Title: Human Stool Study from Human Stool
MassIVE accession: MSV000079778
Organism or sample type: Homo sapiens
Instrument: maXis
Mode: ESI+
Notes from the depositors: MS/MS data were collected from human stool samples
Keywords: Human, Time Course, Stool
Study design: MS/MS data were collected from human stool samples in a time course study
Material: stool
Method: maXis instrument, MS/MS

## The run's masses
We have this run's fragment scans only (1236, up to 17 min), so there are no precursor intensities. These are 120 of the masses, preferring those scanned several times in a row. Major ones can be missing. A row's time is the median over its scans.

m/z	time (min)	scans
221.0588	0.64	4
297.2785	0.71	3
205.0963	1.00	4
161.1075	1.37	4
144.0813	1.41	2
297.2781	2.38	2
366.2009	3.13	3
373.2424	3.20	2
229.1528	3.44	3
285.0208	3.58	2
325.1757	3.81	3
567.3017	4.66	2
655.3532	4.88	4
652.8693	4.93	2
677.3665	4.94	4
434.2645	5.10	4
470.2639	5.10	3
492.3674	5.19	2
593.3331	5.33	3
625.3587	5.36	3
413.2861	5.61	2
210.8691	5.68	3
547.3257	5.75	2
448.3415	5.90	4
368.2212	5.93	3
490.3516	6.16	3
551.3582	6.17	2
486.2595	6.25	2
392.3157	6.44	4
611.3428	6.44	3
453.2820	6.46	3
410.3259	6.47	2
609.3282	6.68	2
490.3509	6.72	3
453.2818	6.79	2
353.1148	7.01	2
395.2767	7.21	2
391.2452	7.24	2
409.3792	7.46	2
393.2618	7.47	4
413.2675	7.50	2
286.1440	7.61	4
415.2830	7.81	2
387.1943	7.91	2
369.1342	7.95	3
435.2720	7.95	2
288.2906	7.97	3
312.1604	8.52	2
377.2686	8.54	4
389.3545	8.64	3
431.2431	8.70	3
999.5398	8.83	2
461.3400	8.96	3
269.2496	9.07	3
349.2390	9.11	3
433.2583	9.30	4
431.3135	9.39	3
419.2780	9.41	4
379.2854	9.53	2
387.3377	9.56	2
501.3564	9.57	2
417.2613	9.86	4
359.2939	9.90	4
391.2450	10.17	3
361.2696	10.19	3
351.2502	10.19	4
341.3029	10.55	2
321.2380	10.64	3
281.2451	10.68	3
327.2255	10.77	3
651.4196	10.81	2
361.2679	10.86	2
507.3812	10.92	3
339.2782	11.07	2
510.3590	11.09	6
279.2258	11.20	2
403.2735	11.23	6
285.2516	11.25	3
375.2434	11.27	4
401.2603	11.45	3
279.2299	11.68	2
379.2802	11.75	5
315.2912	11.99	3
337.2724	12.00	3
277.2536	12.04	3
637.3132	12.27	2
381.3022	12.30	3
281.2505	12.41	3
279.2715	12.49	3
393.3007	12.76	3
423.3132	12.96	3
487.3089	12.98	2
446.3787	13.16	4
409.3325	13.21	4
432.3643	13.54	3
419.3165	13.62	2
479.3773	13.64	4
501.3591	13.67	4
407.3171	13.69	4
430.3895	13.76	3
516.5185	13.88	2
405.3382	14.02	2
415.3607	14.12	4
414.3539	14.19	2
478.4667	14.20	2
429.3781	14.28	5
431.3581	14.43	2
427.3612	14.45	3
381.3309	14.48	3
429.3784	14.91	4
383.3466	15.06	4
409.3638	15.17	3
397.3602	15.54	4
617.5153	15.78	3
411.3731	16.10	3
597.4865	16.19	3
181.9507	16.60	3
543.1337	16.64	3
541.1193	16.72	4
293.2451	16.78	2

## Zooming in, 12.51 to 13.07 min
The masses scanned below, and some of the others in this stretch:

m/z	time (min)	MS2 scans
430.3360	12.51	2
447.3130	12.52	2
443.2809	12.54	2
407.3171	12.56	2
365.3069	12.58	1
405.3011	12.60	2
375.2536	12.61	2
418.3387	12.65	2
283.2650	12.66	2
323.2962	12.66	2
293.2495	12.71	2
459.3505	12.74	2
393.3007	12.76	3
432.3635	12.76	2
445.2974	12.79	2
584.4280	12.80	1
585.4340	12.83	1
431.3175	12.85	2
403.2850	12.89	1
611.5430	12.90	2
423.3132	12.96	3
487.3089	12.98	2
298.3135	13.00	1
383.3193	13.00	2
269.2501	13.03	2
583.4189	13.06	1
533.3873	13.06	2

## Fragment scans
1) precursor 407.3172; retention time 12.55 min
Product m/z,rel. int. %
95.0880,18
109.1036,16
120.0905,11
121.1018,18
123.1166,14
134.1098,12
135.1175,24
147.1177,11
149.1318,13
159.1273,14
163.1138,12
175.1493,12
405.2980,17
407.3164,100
Ion formula probably C25H43O4+.

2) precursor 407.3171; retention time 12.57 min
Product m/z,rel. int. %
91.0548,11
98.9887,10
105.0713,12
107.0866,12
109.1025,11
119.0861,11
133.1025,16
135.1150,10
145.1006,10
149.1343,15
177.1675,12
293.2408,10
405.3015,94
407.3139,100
Ion formula probably C25H43O4+.

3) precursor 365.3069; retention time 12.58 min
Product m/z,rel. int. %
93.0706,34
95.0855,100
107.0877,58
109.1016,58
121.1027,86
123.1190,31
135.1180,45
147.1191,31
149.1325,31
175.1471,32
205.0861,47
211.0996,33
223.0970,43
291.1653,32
Ion formula probably C23H41O3+. Estimated probability 0.89.
Peaks:
- 93.0706: C7H9+
- 95.0855: C7H11+
- 107.0877: C8H11+
- 109.1016: C8H13+
- 121.1027: C9H13+
- 123.1190: C9H15+
- 135.1180: C10H15+
- 147.1191: C11H15+
- 149.1325: C11H17+
- 175.1471: C13H19+ (C10H22O3 lost)

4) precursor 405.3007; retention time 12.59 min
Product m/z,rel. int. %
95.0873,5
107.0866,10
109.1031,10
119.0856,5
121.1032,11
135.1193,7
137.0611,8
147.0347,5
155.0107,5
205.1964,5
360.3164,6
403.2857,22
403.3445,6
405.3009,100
Ion formula probably C25H41O4+. A better scan would help confirm this.

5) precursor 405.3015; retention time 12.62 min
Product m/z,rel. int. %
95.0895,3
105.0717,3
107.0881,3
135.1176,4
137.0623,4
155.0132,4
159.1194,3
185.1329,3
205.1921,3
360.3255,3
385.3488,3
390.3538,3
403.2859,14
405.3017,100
Ion formula probably C25H41O4+.

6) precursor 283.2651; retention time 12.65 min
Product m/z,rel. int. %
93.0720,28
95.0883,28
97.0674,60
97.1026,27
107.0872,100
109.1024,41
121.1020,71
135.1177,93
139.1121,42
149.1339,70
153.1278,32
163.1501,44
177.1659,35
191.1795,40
Composition C18H35O2+; not identified further. A better scan would help confirm this. Estimated probability 0.93.
Peaks:
- 93.0720: C7H9+
- 97.1026: C7H13+ (C11H22O2 lost)
- 107.0872: C8H11+
- 109.1024: C8H13+ (C10H22O2 lost)
- 121.1020: C9H13+
- 135.1177: C10H15+
- 139.1121: C9H15O+ (C9H20O lost)
- 149.1339: C11H17+
- 153.1278: C10H17O+ (C8H18O lost)

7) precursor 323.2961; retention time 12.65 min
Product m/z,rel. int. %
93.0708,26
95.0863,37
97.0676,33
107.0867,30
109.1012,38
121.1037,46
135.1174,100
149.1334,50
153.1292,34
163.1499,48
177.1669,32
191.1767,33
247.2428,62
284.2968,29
Ion formula probably C21H39O2+. Estimated probability 0.88.
Peaks:
- 93.0708: C7H9+
- 95.0863: C7H11+
- 107.0867: C8H11+
- 109.1012: C8H13+
- 135.1174: C10H15+ (C11H24O2 lost)
- 149.1334: C11H17+ (C10H22O2 lost)
- 153.1292: C10H17O+ (C11H22O lost)
- 163.1499: C12H19+ (C9H20O2 lost)
- 247.2428: C18H31+ (C3H8O2 lost)

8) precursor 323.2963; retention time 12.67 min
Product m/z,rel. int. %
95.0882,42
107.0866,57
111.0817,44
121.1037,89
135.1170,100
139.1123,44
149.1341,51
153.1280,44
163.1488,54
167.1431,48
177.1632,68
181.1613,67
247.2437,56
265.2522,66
Ion formula probably C21H39O2+. Estimated probability 0.77.
Peaks:
- 107.0866: C8H11+
- 111.0817: C7H11O+
- 135.1170: C10H15+ (C11H24O2 lost)
- 139.1123: C9H15O+ (C12H24O lost)
- 149.1341: C11H17+ (C10H22O2 lost)
- 153.1280: C10H17O+ (C11H22O lost)
- 163.1488: C12H19+ (C9H20O2 lost)
- 167.1431: C11H19O+ (C10H20O lost)
- 177.1632: C13H21+ (C8H18O2 lost)
- 181.1613: C12H21O+ (C9H18O lost)
- 247.2437: C18H31+ (C3H8O2 lost)
- 265.2522: C18H33O+ (C3H6O lost)
Candidates for C21H38O2 [M+H]+, with the chance of each:
- prop-1-enyl (Z)-octadec-9-enoate, CC=COC(=O)CCCCCCCC=CCCCCCCCC: 0.14
- prop-1-en-2-yl (Z)-octadec-9-enoate, C=C(C)OC(=O)CCCCCCCC=CCCCCCCCC: 0.06
- none of these: 0.80

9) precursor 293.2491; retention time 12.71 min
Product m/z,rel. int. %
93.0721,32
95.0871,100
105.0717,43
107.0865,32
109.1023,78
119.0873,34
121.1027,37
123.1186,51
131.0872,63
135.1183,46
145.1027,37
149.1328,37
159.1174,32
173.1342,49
A weak lead: FA 18:3 methyl ester, C19H32O2, [M+H]+. Estimated probability 0.51.
Peaks:
- 93.0721: C7H9+
- 95.0871: C7H11+ (C12H22O2 lost)
- 105.0717: C8H9+ (C11H24O2 lost)
- 107.0865: C8H11+ (C11H22O2 lost)
- 109.1023: C8H13+ (C11H20O2 lost)
- 119.0873: C9H11+ (C10H22O2 lost)
- 121.1027: C9H13+ (C10H20O2 lost)
- 123.1186: C9H15+ (C10H18O2 lost)
- 131.0872: C10H11+
- 135.1183: C10H15+ (C9H18O2 lost)
- 145.1027: C11H13+
- 149.1328: C11H17+ (C8H16O2 lost)
- 159.1174: C12H15+

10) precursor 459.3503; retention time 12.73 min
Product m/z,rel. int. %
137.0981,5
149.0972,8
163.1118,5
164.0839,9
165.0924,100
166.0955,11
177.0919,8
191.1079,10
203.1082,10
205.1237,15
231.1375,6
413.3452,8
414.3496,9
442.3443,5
Ion formula probably C29H47O4+. A better scan would help confirm this. Estimated probability 0.78.
Peaks:
- 137.0981: C9H13O+
- 149.0972: C10H13O+
- 163.1118: C11H15O+
- 165.0924: C10H13O2+
- 177.0919: C11H13O2+
- 191.1079: C12H15O2+
- 203.1082: C13H15O2+
- 205.1237: C13H17O2+
- 231.1375: C15H19O2+
- 413.3452: C28H45O2+ (CH2O2 lost)

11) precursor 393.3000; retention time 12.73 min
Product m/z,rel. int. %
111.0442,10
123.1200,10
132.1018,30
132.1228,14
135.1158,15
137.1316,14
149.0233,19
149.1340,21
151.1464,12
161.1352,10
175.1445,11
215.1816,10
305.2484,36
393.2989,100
Ion formula probably C24H41O4+. A better scan would help confirm this.

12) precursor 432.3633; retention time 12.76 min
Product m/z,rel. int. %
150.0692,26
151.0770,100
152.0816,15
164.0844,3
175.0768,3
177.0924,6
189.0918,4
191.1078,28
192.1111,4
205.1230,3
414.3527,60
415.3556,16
Neutral losses: H2O to 414.3527. Formula candidates: C26H46N3O2+, score 0.39. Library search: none.

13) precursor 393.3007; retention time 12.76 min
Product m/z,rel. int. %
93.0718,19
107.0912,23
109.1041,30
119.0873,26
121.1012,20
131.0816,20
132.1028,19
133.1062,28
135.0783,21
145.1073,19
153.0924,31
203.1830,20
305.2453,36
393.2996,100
Ion formula probably C24H41O4+. Some main peaks are unassigned, so the spectrum may be mixed.

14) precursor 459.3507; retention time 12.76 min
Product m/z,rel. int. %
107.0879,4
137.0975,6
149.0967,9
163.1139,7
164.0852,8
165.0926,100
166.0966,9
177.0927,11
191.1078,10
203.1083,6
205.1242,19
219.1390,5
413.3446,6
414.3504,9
Ion C29H47O4+, likely [M+H]+ of C29H46O4; structure open. Estimated probability 0.87.
Peaks:
- 137.0975: C9H13O+
- 149.0967: C10H13O+
- 163.1139: C11H15O+
- 165.0926: C10H13O2+
- 177.0927: C11H13O2+
- 191.1078: C12H15O2+
- 203.1083: C13H15O2+
- 205.1242: C13H17O2+
- 219.1390: C14H19O2+
- 413.3446: C28H45O2+ (CH2O2 lost)
Candidates for C29H46O4 [M+H]+, with the chance of each:
- CC(=CCCC(C)CCCC(C)CCCC1(C)CCc2c(C)c(O)c(C)c(C)c2O1)C(=O)O (in silico): 0.13
- Cc1c(C)c2c(c(C=O)c1O)CCC(C)(C(=O)CCC(C)CCCC(C)CCCC(C)C)O2: 0.10
- none of these: 0.77

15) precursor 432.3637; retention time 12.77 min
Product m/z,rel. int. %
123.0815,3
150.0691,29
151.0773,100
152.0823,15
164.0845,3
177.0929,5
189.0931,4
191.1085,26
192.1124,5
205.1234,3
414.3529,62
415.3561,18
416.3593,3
Neutral losses: H2O to 414.3529. Formula candidates: C26H46N3O2+, score 0.08. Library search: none.

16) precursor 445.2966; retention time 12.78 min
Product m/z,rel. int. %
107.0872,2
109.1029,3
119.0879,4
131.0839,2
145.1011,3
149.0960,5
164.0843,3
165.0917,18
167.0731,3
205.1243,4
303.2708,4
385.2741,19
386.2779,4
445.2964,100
Neutral losses: C2H4O2 to 385.2741. Fragments with one fitting formula: 109.1029 C8H13+, 107.0872 C8H11+. Formula: undetermined. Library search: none.

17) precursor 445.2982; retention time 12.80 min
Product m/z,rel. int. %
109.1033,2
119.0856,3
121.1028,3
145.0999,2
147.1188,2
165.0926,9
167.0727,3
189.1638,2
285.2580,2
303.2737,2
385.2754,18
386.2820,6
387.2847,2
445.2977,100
Neutral losses: C2H4O2 to 385.2754. Fragments with one fitting formula: 121.1028 C9H13+, 109.1033 C8H13+. Formula: undetermined. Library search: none.

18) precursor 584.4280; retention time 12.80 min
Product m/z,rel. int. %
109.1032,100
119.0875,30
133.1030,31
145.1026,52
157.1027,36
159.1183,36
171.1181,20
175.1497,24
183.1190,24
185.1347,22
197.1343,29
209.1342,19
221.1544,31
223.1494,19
Fragments with one fitting formula: 109.1032 C8H13+. Formula candidates: C36H58NO5+, score 0.12. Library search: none.

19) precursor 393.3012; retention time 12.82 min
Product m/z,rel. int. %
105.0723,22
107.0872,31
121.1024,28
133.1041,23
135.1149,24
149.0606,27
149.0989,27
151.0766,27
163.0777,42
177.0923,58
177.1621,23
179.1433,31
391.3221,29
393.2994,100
Ion formula probably C24H41O4+. Estimated probability 0.77.
Peaks:
- 107.0872: C8H11+
- 121.1024: C9H13+
- 149.0606: C9H9O2+
- 151.0766: C9H11O2+
- 163.0777: C10H11O2+
- 177.0923: C11H13O2+
- 179.1433: C12H19O+
- 393.2994: C24H41O4+ precursor

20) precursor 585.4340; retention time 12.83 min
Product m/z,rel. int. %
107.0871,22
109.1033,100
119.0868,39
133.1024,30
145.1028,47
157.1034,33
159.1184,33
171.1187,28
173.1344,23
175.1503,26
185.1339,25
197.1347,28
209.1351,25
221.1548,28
Ion C40H57O3+, likely [M+H]+ of C40H56O3; structure open. Estimated probability 0.81. Class: Prenol lipids.
Peaks:
- 107.0871: C8H11+
- 109.1033: C8H13+
- 119.0868: C9H11+
- 133.1024: C10H13+
- 145.1028: C11H13+
- 157.1034: C12H13+
- 159.1184: C12H15+
- 171.1187: C13H15+
- 173.1344: C13H17+
- 175.1503: C13H19+
- 185.1339: C14H17+
- 197.1347: C15H17+
- 209.1351: C16H17+
- 221.1548: C14H21O2+
Candidates for C40H56O3 [M+H]+, with the chance of each:
- Antheraxanthin, CC(C=CC=C(C)C=CC1=C(C)CC(O)CC1(C)C)=CC=CC=C(C)C=CC=C(C)C=CC12OC1(C)CC(O)CC2(C)C: 0.24
- capsanthin, CC(C=CC=C(C)C=CC(=O)C1(C)CC(O)CC1(C)C)=CC=CC=C(C)C=CC=C(C)C=CC1=C(C)CC(O)CC1(C)C: 0.21
- CC(=O)CCCC(C)(C)C(=O)C=CC(C)=CC=CC(C)=CC=CC=C(C)C=CC=C(C)C=CC12OC1(C)CCCC2(C)C: 0.04
- none of these: 0.51

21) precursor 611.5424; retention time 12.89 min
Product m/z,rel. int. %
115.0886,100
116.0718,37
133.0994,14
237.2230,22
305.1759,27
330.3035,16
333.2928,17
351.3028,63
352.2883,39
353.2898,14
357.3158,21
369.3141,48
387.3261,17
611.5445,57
Ion C36H71N2O5+, likely [M+H]+ of C36H70N2O5; structure open. Estimated probability 0.94. Class: Carboxylic acids and derivatives.
Peaks:
- 115.0886: C5H11N2O+
- 116.0718: C5H10NO2+
- 133.0994: C5H13N2O2+
- 237.2230: C16H29O+
- 305.1759: C18H25O4+
- 330.3035: C19H40NO3+
- 333.2928: C21H37N2O+
- 351.3028: C21H39N2O2+
- 352.2883: C21H38NO3+
- 357.3158: C20H41N2O3+
- 369.3141: C21H41N2O3+
- 387.3261: C21H43N2O4+
- 611.5445: C36H71N2O5+ precursor
Candidates for C36H70N2O5 [M+H]+, with the chance of each:
- CCCCCCCCCCCCCC(CC(=O)NC(CCCN)C(=O)O)OC(=O)CCCCCCCCCCCC(C)C (in silico): 0.08
- CCCCCCCCCCCCCCC(=O)OC(CCCCCCCCCCCCC)CC(=O)NC(CCCN)C(=O)O (in silico): 0.03
- CC(C)CCCCCCCCCCCC(=O)OC(CCCCCCCCCCC(C)C)CC(=O)NC(CCCN)C(=O)O (in silico): 0.03
- none of these: 0.86

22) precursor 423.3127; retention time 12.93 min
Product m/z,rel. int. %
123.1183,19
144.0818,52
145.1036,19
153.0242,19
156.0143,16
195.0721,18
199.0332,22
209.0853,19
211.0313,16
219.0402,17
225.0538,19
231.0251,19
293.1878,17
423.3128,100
Fragments with one fitting formula: 123.1183 C9H15+. Formula: undetermined. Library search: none.

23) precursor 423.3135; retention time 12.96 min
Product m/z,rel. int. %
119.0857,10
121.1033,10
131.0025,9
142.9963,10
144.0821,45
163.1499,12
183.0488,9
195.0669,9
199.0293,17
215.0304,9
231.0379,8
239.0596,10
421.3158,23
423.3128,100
Fragments with one fitting formula: 163.1499 C12H19+, 142.9963 C5H3O5+, 121.1033 C9H13+. Formula: undetermined. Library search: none.

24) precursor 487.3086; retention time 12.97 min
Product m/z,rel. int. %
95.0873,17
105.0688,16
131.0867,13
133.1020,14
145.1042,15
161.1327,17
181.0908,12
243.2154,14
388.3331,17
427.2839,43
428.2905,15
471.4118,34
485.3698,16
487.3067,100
Neutral losses: C2H4O2 to 427.2839. Fragments with one fitting formula: 95.0873 C7H11+. Formula: undetermined. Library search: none.

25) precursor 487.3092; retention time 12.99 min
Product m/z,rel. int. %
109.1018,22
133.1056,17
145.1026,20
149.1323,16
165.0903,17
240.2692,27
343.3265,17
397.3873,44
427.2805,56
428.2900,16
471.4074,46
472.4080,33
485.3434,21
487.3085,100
Formula: undetermined. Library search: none.

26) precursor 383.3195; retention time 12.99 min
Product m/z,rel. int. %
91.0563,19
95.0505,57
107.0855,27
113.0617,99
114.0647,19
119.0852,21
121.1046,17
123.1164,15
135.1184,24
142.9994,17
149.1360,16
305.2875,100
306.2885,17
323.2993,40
Neutral losses: C2H4O2 to 323.2993. Fragments with one fitting formula: 135.1184 C10H15+, 113.0617 C6H9O2+. Formula candidates: C23H43O4+, score 0.30. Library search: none.

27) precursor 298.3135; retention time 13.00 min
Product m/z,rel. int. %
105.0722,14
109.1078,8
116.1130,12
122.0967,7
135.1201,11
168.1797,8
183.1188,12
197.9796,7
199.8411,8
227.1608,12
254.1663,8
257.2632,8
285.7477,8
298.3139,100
Ion formula probably C19H40NO+. A better scan would help confirm this.

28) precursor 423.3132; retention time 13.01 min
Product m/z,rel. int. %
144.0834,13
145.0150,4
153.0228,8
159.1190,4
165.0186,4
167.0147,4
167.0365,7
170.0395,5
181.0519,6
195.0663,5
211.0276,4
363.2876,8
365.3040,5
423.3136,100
Formula: undetermined. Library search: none.

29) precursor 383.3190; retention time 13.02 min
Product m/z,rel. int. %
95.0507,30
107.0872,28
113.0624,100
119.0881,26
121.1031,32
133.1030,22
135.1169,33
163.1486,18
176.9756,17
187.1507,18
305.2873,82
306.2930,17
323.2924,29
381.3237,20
Fragments with one fitting formula: 121.1031 C9H13+, 107.0872 C8H11+. Formula: undetermined. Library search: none.

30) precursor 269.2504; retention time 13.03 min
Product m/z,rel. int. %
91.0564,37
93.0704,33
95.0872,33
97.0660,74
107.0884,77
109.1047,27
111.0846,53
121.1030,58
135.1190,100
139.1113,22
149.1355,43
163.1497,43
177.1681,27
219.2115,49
A weak lead: FA 16:1 methyl ester, C17H32O2, [M+H]+. Some main peaks are unassigned, so the spectrum may be mixed.

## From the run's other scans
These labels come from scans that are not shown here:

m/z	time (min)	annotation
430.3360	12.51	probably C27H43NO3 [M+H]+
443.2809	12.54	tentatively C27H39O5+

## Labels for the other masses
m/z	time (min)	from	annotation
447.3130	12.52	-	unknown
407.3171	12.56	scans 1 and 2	tentatively C25H43O4+
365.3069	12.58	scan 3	tentatively C23H41O3+
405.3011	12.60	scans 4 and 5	tentatively C25H41O4+
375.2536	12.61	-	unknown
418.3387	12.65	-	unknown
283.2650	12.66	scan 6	probably C18H35O2+
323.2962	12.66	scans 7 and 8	tentatively C21H39O2+
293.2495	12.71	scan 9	tentatively FA 18:3 methyl ester, C19H32O2 [M+H]+
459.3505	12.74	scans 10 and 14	probably C29H46O4 [M+H]+
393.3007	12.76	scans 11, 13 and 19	tentatively C24H41O4+
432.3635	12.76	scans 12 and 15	unknown
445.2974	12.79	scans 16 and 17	unknown
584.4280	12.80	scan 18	unknown
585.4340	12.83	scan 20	probably C40H56O3 [M+H]+
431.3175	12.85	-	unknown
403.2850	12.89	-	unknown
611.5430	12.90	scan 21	probably C36H70N2O5 [M+H]+
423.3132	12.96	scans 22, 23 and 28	unknown
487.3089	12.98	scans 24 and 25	unknown
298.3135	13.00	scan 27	tentatively C19H40NO+
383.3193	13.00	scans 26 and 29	unknown
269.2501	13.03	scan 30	tentatively FA 16:1 methyl ester, C17H32O2 [M+H]+ (the spectrum may be mixed)
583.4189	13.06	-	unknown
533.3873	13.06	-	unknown